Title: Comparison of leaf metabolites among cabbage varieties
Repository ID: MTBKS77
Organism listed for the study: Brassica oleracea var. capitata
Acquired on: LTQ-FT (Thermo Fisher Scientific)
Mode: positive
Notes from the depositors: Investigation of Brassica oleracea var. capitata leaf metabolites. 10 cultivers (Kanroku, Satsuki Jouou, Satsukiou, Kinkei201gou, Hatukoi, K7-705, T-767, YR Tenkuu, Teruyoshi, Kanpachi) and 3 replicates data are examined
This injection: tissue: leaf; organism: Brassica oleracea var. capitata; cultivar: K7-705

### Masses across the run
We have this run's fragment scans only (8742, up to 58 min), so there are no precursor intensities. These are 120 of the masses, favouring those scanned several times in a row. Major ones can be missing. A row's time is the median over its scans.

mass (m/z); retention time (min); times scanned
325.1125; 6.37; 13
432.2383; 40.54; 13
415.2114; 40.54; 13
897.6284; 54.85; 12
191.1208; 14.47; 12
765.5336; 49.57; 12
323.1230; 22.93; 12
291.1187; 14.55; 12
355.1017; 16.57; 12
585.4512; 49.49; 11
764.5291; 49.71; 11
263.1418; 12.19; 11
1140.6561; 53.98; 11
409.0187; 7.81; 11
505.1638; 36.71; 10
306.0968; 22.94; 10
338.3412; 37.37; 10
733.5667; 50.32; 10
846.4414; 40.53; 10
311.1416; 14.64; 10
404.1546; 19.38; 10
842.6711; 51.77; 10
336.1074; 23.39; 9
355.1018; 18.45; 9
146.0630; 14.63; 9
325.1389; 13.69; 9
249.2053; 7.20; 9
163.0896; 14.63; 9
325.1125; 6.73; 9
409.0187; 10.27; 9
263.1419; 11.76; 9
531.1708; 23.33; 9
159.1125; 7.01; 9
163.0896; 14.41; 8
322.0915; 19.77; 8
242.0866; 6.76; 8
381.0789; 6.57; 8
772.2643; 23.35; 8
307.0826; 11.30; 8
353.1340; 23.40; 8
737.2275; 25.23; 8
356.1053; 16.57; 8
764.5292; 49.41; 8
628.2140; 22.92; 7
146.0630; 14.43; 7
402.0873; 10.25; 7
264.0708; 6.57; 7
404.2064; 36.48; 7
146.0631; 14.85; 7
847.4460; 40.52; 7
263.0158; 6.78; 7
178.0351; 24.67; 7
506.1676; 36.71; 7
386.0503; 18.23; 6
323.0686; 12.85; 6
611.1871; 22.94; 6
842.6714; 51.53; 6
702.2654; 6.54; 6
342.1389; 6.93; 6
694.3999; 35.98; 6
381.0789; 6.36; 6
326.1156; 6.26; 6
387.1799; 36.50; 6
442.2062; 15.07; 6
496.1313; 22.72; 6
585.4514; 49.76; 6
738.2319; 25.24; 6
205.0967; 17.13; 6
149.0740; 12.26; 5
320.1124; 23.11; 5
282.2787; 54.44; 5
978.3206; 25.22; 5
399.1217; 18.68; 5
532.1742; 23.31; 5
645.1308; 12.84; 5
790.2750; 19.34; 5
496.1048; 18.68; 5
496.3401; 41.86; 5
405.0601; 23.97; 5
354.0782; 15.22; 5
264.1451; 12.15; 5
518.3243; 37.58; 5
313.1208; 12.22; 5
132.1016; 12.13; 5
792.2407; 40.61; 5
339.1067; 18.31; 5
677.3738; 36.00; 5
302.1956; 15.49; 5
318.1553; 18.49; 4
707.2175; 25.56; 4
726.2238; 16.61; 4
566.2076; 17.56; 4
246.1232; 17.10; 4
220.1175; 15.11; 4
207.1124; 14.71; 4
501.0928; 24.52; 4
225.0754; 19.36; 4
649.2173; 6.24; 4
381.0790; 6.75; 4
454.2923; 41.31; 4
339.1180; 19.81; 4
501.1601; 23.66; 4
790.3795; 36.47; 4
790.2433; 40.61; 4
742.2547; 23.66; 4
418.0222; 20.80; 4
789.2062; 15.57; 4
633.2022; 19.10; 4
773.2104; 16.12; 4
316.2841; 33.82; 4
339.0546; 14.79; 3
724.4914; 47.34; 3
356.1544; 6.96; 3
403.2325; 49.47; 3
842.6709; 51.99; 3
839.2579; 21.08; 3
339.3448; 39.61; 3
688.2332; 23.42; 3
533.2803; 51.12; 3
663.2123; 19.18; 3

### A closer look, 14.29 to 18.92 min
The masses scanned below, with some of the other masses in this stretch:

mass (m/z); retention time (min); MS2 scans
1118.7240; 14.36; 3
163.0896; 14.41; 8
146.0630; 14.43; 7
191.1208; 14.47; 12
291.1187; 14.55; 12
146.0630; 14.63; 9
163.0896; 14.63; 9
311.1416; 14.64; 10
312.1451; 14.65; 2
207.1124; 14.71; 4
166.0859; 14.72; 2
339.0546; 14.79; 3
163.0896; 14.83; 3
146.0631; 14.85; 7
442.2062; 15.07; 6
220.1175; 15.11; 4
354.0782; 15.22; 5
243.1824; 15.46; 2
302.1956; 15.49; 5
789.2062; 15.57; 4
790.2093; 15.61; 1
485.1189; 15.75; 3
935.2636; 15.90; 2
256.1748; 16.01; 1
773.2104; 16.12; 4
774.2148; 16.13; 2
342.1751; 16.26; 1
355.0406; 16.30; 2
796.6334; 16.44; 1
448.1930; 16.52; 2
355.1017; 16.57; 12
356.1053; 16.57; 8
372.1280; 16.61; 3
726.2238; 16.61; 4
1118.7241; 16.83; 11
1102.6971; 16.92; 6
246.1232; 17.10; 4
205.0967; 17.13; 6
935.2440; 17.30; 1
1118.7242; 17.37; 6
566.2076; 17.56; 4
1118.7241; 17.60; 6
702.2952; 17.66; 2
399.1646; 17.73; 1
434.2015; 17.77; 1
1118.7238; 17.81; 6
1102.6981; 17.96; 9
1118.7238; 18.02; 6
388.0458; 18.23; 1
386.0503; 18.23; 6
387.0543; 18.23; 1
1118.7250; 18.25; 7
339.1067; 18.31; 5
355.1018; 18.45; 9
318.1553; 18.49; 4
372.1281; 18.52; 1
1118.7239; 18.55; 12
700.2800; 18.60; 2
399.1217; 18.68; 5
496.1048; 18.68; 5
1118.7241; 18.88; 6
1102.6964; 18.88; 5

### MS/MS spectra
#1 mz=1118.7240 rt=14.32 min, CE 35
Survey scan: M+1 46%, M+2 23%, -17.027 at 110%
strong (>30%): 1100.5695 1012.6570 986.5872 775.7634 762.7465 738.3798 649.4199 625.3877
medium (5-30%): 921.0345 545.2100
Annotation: Best ion formula, uncertain: C60H96N9O11+. A better scan would help confirm this.

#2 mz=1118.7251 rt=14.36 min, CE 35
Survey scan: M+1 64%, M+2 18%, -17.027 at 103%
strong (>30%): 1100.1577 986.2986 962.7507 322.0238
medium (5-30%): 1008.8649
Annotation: Best ion formula, uncertain: C60H96N9O11+. A better scan would help confirm this. Much of the strong signal is not assigned to this ion.

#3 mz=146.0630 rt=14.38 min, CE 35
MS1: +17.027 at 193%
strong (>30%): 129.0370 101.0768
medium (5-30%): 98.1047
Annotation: Best ion formula, uncertain: C6H12NOS+.
Peaks: 129.0370 = C6H9OS+ (loss of NH3)

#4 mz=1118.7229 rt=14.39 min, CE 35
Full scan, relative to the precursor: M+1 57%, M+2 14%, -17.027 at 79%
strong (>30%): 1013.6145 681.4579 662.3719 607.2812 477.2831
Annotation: [M+NH4]+ of C60H92N8O11; probably Aureobasidin A, CCC(C)C1NC(=O)C2CCCN2C(=O)C(Cc2ccccc2)N(C)C(=O)C(Cc2ccccc2)NC(=O)C(C(C)C)N(C)C(=O)C(C(C)CC)OC(=O)C(C(C)(C)O)N(C)C(=O)C(CC(C)C)NC(=O)C(C(C)C)N(C)C1=O or a near isomer. A better scan would help confirm this.

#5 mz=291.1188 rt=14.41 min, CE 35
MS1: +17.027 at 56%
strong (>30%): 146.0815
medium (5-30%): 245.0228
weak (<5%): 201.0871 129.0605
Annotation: Best ion formula, uncertain: C11H19N2O7+.
Peaks: 146.0815 = C6H12NO3+

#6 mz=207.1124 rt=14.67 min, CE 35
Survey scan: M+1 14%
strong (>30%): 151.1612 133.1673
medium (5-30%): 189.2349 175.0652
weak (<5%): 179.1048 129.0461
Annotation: Best ion formula, uncertain: C11H15N2O2+. This ion alone may not settle the call. Much of the strong signal is not assigned to this ion.

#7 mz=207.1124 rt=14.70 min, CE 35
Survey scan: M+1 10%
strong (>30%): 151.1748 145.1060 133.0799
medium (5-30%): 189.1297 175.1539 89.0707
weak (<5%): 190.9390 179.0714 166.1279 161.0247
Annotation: Best ion formula, uncertain: C11H15N2O2+. This ion alone may not settle the call. Much of the strong signal is not assigned to this ion.

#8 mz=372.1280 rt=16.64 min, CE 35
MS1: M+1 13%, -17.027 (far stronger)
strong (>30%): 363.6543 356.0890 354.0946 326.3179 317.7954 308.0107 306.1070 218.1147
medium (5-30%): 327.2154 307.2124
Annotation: Best ion formula, uncertain: C16H22NO9+. This ion alone may not settle the call. Much of the strong signal is not assigned to this ion.

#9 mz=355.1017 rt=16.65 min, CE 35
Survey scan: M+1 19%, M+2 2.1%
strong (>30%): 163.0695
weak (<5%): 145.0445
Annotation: Composition C16H19O9+; not identified further. A better scan would help confirm this. Much of the strong signal is not assigned to this ion.

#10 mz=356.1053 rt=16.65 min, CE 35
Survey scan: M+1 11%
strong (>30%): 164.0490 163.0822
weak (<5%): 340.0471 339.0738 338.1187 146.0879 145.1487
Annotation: Composition C16H19O9+; not identified further. The selected precursor is its M+1 isotope peak.

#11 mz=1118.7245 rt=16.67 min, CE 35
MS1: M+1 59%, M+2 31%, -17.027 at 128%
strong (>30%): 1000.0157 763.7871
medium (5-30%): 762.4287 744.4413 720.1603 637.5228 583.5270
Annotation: Best ion formula, uncertain: C60H96N9O11+. This ion alone may not settle the call. Much of the strong signal is not assigned to this ion.

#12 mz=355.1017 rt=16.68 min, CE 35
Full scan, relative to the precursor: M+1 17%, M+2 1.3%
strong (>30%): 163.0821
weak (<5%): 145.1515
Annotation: Composition C16H19O9+; not identified further. A better scan would help confirm this.

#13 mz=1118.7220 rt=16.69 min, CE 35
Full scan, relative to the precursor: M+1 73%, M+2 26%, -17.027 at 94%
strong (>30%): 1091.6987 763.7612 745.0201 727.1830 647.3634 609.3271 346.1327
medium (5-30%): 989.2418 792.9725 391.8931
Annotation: Best ion formula, uncertain: C60H96N9O11+. This ion alone may not settle the call. Much of the strong signal is not assigned to this ion.

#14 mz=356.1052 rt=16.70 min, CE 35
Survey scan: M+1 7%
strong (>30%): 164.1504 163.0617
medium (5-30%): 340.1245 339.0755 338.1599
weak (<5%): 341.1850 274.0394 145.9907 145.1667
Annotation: Best ion formula, uncertain: C16H19O9+. The selected precursor is its M+1 isotope peak.

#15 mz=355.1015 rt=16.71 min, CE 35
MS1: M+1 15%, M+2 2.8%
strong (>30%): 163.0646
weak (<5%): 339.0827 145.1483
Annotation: Composition C16H19O9+; not identified further. A better scan would help confirm this. Much of the strong signal is not assigned to this ion.

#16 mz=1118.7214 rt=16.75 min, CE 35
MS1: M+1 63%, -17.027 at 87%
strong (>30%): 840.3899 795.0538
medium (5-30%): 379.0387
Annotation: Best ion formula, uncertain: C60H96N9O11+. This ion alone may not settle the call. Much of the strong signal is not assigned to this ion.

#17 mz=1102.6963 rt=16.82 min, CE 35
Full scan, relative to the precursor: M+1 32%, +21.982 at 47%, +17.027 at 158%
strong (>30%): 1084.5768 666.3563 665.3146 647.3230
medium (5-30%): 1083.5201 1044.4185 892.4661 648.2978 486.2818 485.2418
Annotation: [M+H]+ of C60H92N8O11; a weak lead is Aureobasidin A, CCC(C)C1NC(=O)C2CCCN2C(=O)C(Cc2ccccc2)N(C)C(=O)C(Cc2ccccc2)NC(=O)C(C(C)C)N(C)C(=O)C(C(C)CC)OC(=O)C(C(C)(C)O)N(C)C(=O)C(CC(C)C)NC(=O)C(C(C)C)N(C)C1=O or something close to it. The selected precursor is its M+1 isotope peak.

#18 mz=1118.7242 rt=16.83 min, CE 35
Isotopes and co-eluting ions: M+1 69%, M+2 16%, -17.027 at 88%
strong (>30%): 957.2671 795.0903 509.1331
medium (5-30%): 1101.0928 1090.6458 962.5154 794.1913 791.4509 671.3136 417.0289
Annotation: Best ion formula, uncertain: C60H96N9O11+. This ion alone may not settle the call. Much of the strong signal is not assigned to this ion.

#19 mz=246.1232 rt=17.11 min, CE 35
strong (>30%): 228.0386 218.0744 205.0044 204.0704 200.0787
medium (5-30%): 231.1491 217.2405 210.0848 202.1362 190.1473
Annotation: Best ion formula, uncertain: C13H16N3O2+. A better scan would help confirm this. Much of the strong signal is not assigned to this ion.

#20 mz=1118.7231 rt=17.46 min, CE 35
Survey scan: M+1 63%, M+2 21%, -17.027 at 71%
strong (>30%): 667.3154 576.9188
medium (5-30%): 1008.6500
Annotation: Best ion formula, uncertain: C60H96N9O11+. This ion alone may not settle the call.

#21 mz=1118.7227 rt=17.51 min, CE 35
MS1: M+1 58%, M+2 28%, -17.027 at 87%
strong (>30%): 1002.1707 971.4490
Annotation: Best ion formula, uncertain: C60H96N9O11+. This ion alone may not settle the call. Much of the strong signal is not assigned to this ion.

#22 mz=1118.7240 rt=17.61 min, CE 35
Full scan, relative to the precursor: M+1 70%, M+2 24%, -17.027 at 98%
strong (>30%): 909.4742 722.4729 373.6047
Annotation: Best ion formula, uncertain: C60H96N9O11+. This ion alone may not settle the call. Much of the strong signal is not assigned to this ion.

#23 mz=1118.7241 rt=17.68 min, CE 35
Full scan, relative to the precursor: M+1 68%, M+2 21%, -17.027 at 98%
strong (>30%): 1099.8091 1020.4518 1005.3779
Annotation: Best ion formula, uncertain: C60H96N9O11+. This ion alone may not settle the call. Much of the strong signal is not assigned to this ion.

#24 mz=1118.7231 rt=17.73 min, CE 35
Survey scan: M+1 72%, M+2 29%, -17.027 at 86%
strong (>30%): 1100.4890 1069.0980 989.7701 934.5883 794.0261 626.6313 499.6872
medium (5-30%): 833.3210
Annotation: Best ion formula, uncertain: C60H96N9O11+. This ion alone may not settle the call. Much of the strong signal is not assigned to this ion.

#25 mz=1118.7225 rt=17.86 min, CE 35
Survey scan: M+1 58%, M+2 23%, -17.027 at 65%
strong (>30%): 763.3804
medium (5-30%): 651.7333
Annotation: Best ion formula, uncertain: C60H96N9O11+. This ion alone may not settle the call.

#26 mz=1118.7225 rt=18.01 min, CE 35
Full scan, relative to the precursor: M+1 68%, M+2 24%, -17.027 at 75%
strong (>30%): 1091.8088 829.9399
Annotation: Best ion formula, uncertain: C60H96N9O11+. This ion alone may not settle the call. Much of the strong signal is not assigned to this ion.

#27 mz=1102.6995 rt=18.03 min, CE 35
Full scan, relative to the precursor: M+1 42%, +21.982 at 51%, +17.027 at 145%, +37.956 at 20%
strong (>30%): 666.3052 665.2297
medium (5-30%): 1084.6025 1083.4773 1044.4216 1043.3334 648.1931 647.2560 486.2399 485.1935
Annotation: [M+H]+ of C60H92N8O11; a weak lead is Aureobasidin A, CCC(C)C1NC(=O)C2CCCN2C(=O)C(Cc2ccccc2)N(C)C(=O)C(Cc2ccccc2)NC(=O)C(C(C)C)N(C)C(=O)C(C(C)CC)OC(=O)C(C(C)(C)O)N(C)C(=O)C(CC(C)C)NC(=O)C(C(C)C)N(C)C1=O or something close to it. The selected precursor is its M+1 isotope peak.

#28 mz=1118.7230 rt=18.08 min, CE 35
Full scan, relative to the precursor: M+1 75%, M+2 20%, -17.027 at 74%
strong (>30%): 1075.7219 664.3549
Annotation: Best ion formula, uncertain: C60H96N9O11+. This ion alone may not settle the call.
Peaks: 1075.7219 = C59H95N8O10+ (loss of HNCO)

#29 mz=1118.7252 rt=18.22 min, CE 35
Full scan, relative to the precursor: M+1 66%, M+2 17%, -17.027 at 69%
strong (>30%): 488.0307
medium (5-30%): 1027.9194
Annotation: Best ion formula, uncertain: C60H96N9O11+. This ion alone may not settle the call.

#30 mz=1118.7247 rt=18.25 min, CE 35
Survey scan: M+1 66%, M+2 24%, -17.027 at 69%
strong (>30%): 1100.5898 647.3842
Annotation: Best ion formula, uncertain: C60H96N9O11+. This ion alone may not settle the call.

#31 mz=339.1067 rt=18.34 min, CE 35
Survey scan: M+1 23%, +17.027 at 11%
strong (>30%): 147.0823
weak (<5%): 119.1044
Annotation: Likely siloxane background ion. A better scan would help confirm this.

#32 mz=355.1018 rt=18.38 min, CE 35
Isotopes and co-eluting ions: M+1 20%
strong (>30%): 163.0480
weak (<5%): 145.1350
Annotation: Composition C16H19O9+; not identified further. A better scan would help confirm this. Much of the strong signal is not assigned to this ion.

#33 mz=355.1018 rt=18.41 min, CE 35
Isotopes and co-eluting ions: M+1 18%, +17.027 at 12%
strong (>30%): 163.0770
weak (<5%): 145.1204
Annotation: [M+H]+ of C16H18O9; probably Chlorogenic Acid, O=C(C=Cc1ccc(O)c(O)c1)OC1CC(O)(C(=O)O)CC(O)C1O or a near isomer. A better scan would help confirm this.
Peaks: 163.0770 = C10H11O2+
Ranked candidates for C16H18O9 [M+H]+: 43% Chlorogenic Acid, O=C(C=Cc1ccc(O)c(O)c1)OC1CC(O)(C(=O)O)CC(O)C1O; 10% Cryptochlorogenic acid, O=C(C=Cc1ccc(O)c(O)c1)OC1C(O)CC(O)(C(=O)O)CC1O; 8% 1-Caffeoylquinic acid, O=C(C=Cc1ccc(O)c(O)c1)OC1(C(=O)O)CC(O)C(O)C(O)C1; 3% O=C(C=Cc1ccc(O)c(O)c1)OC1CC(O)C(C(=O)O)C(O)C1O; 3% O=C(C=Cc1ccc(O)c(O)c1)OC(=O)C1(O)CC(O)C(O)C(O)C1; 33% other

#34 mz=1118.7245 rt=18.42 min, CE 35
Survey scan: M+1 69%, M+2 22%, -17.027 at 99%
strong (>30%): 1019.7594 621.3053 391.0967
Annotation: Best ion formula, uncertain: C60H96N9O11+. This ion alone may not settle the call.

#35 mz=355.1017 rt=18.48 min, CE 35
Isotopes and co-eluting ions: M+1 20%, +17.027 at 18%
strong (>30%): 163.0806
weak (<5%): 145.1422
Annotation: Composition C16H19O9+; not identified further. A better scan would help confirm this.

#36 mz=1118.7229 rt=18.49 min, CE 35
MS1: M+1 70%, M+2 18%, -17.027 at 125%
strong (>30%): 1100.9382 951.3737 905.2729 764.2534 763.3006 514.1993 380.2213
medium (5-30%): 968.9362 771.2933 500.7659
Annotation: Best ion formula, uncertain: C60H96N9O11+. This ion alone may not settle the call. Much of the strong signal is not assigned to this ion.

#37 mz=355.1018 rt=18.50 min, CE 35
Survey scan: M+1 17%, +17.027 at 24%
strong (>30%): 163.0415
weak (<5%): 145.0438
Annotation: Composition C16H19O9+; not identified further. A better scan would help confirm this. Much of the strong signal is not assigned to this ion.

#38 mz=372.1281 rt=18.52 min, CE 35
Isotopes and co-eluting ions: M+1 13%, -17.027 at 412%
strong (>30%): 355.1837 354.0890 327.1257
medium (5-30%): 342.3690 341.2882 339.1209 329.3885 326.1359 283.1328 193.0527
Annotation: Composition C16H22NO9+; not identified further. This ion alone may not settle the call. Much of the strong signal is not assigned to this ion.

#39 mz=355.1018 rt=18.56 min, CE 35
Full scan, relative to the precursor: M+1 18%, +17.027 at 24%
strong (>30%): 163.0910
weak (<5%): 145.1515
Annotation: Composition C16H19O9+; not identified further. A better scan would help confirm this. Much of the strong signal is not assigned to this ion.

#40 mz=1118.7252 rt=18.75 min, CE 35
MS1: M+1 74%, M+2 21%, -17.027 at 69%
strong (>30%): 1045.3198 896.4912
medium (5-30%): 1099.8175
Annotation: Best ion formula, uncertain: C60H96N9O11+. This ion alone may not settle the call. Much of the strong signal is not assigned to this ion.

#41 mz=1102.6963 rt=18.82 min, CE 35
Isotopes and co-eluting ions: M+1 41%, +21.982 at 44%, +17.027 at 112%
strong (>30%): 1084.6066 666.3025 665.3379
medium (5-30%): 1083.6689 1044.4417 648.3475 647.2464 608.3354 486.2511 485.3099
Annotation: [M+H]+ of C60H92N8O11; a weak lead is Aureobasidin A, CCC(C)C1NC(=O)C2CCCN2C(=O)C(Cc2ccccc2)N(C)C(=O)C(Cc2ccccc2)NC(=O)C(C(C)C)N(C)C(=O)C(C(C)CC)OC(=O)C(C(C)(C)O)N(C)C(=O)C(CC(C)C)NC(=O)C(C(C)C)N(C)C1=O or something close to it. Likely class: Peptidomimetics. The selected precursor is its M+1 isotope peak.

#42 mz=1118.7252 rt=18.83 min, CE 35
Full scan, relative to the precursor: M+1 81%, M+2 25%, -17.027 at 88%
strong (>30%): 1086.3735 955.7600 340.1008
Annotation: Best ion formula, uncertain: C60H96N9O11+. This ion alone may not settle the call. Much of the strong signal is not assigned to this ion.

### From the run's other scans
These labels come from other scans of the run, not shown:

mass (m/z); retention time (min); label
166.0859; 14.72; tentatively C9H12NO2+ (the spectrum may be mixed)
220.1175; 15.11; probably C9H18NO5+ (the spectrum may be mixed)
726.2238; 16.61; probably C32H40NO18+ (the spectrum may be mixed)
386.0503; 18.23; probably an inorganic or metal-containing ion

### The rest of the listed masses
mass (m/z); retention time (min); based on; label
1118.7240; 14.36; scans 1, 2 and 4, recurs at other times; likely Aureobasidin A or an isomer, C60H92N8O11 [M+NH4]+ (perhaps background, or a peak's tail)
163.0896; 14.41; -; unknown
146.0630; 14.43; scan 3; tentatively C6H12NOS+
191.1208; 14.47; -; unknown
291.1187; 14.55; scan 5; tentatively C11H19N2O7+
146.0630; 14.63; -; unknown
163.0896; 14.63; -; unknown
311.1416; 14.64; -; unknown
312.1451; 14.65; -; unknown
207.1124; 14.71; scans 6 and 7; tentatively C11H15N2O2+ (the spectrum may be mixed)
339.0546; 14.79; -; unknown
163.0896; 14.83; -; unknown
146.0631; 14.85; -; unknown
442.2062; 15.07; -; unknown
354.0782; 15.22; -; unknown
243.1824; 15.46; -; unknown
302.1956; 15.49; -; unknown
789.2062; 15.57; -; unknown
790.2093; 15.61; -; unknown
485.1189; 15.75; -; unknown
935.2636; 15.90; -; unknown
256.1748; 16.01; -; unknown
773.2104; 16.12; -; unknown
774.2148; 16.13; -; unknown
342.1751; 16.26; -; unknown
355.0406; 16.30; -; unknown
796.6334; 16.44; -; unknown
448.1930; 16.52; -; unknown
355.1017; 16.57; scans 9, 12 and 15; probably C16H19O9+ (the spectrum may be mixed)
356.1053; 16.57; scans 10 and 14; perhaps an isotope peak of C16H19O9+
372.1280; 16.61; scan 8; tentatively C16H22NO9+ (the spectrum may be mixed)
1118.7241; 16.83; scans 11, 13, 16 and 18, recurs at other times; tentatively C60H96N9O11+ (the spectrum may be mixed) (perhaps background, or a peak's tail)
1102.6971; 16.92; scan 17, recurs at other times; perhaps an isotope peak of C60H93N8O11+ (perhaps background, or a peak's tail)
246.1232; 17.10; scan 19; tentatively C13H16N3O2+ (the spectrum may be mixed)
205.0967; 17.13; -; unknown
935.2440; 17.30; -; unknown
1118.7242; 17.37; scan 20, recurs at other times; tentatively C60H96N9O11+ (perhaps background, or a peak's tail)
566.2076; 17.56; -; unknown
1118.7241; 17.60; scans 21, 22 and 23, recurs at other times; tentatively C60H96N9O11+ (the spectrum may be mixed) (perhaps background, or a peak's tail)
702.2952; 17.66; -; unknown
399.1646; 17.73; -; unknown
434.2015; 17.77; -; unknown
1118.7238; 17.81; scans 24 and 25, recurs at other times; tentatively C60H96N9O11+ (the spectrum may be mixed) (perhaps background, or a peak's tail)
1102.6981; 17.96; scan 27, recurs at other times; perhaps an isotope peak of C60H93N8O11+ (perhaps background, or a peak's tail)
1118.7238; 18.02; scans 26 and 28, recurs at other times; tentatively C60H96N9O11+ (the spectrum may be mixed) (perhaps background, or a peak's tail)
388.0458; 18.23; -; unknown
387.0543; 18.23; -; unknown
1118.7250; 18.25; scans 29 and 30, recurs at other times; tentatively C60H96N9O11+ (perhaps background, or a peak's tail)
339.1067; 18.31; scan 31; probably a siloxane background ion
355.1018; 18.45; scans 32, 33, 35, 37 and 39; likely Chlorogenic Acid or an isomer, C16H18O9 [M+H]+
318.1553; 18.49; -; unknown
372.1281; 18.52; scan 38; probably C16H22NO9+ (the spectrum may be mixed)
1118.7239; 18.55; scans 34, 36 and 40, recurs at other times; tentatively C60H96N9O11+ (perhaps background, or a peak's tail)
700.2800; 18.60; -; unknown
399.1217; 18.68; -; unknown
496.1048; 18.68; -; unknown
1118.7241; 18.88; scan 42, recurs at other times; tentatively C60H96N9O11+ (the spectrum may be mixed) (perhaps background, or a peak's tail)
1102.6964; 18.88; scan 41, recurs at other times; perhaps an isotope peak of C60H93N8O11+ (perhaps background, or a peak's tail)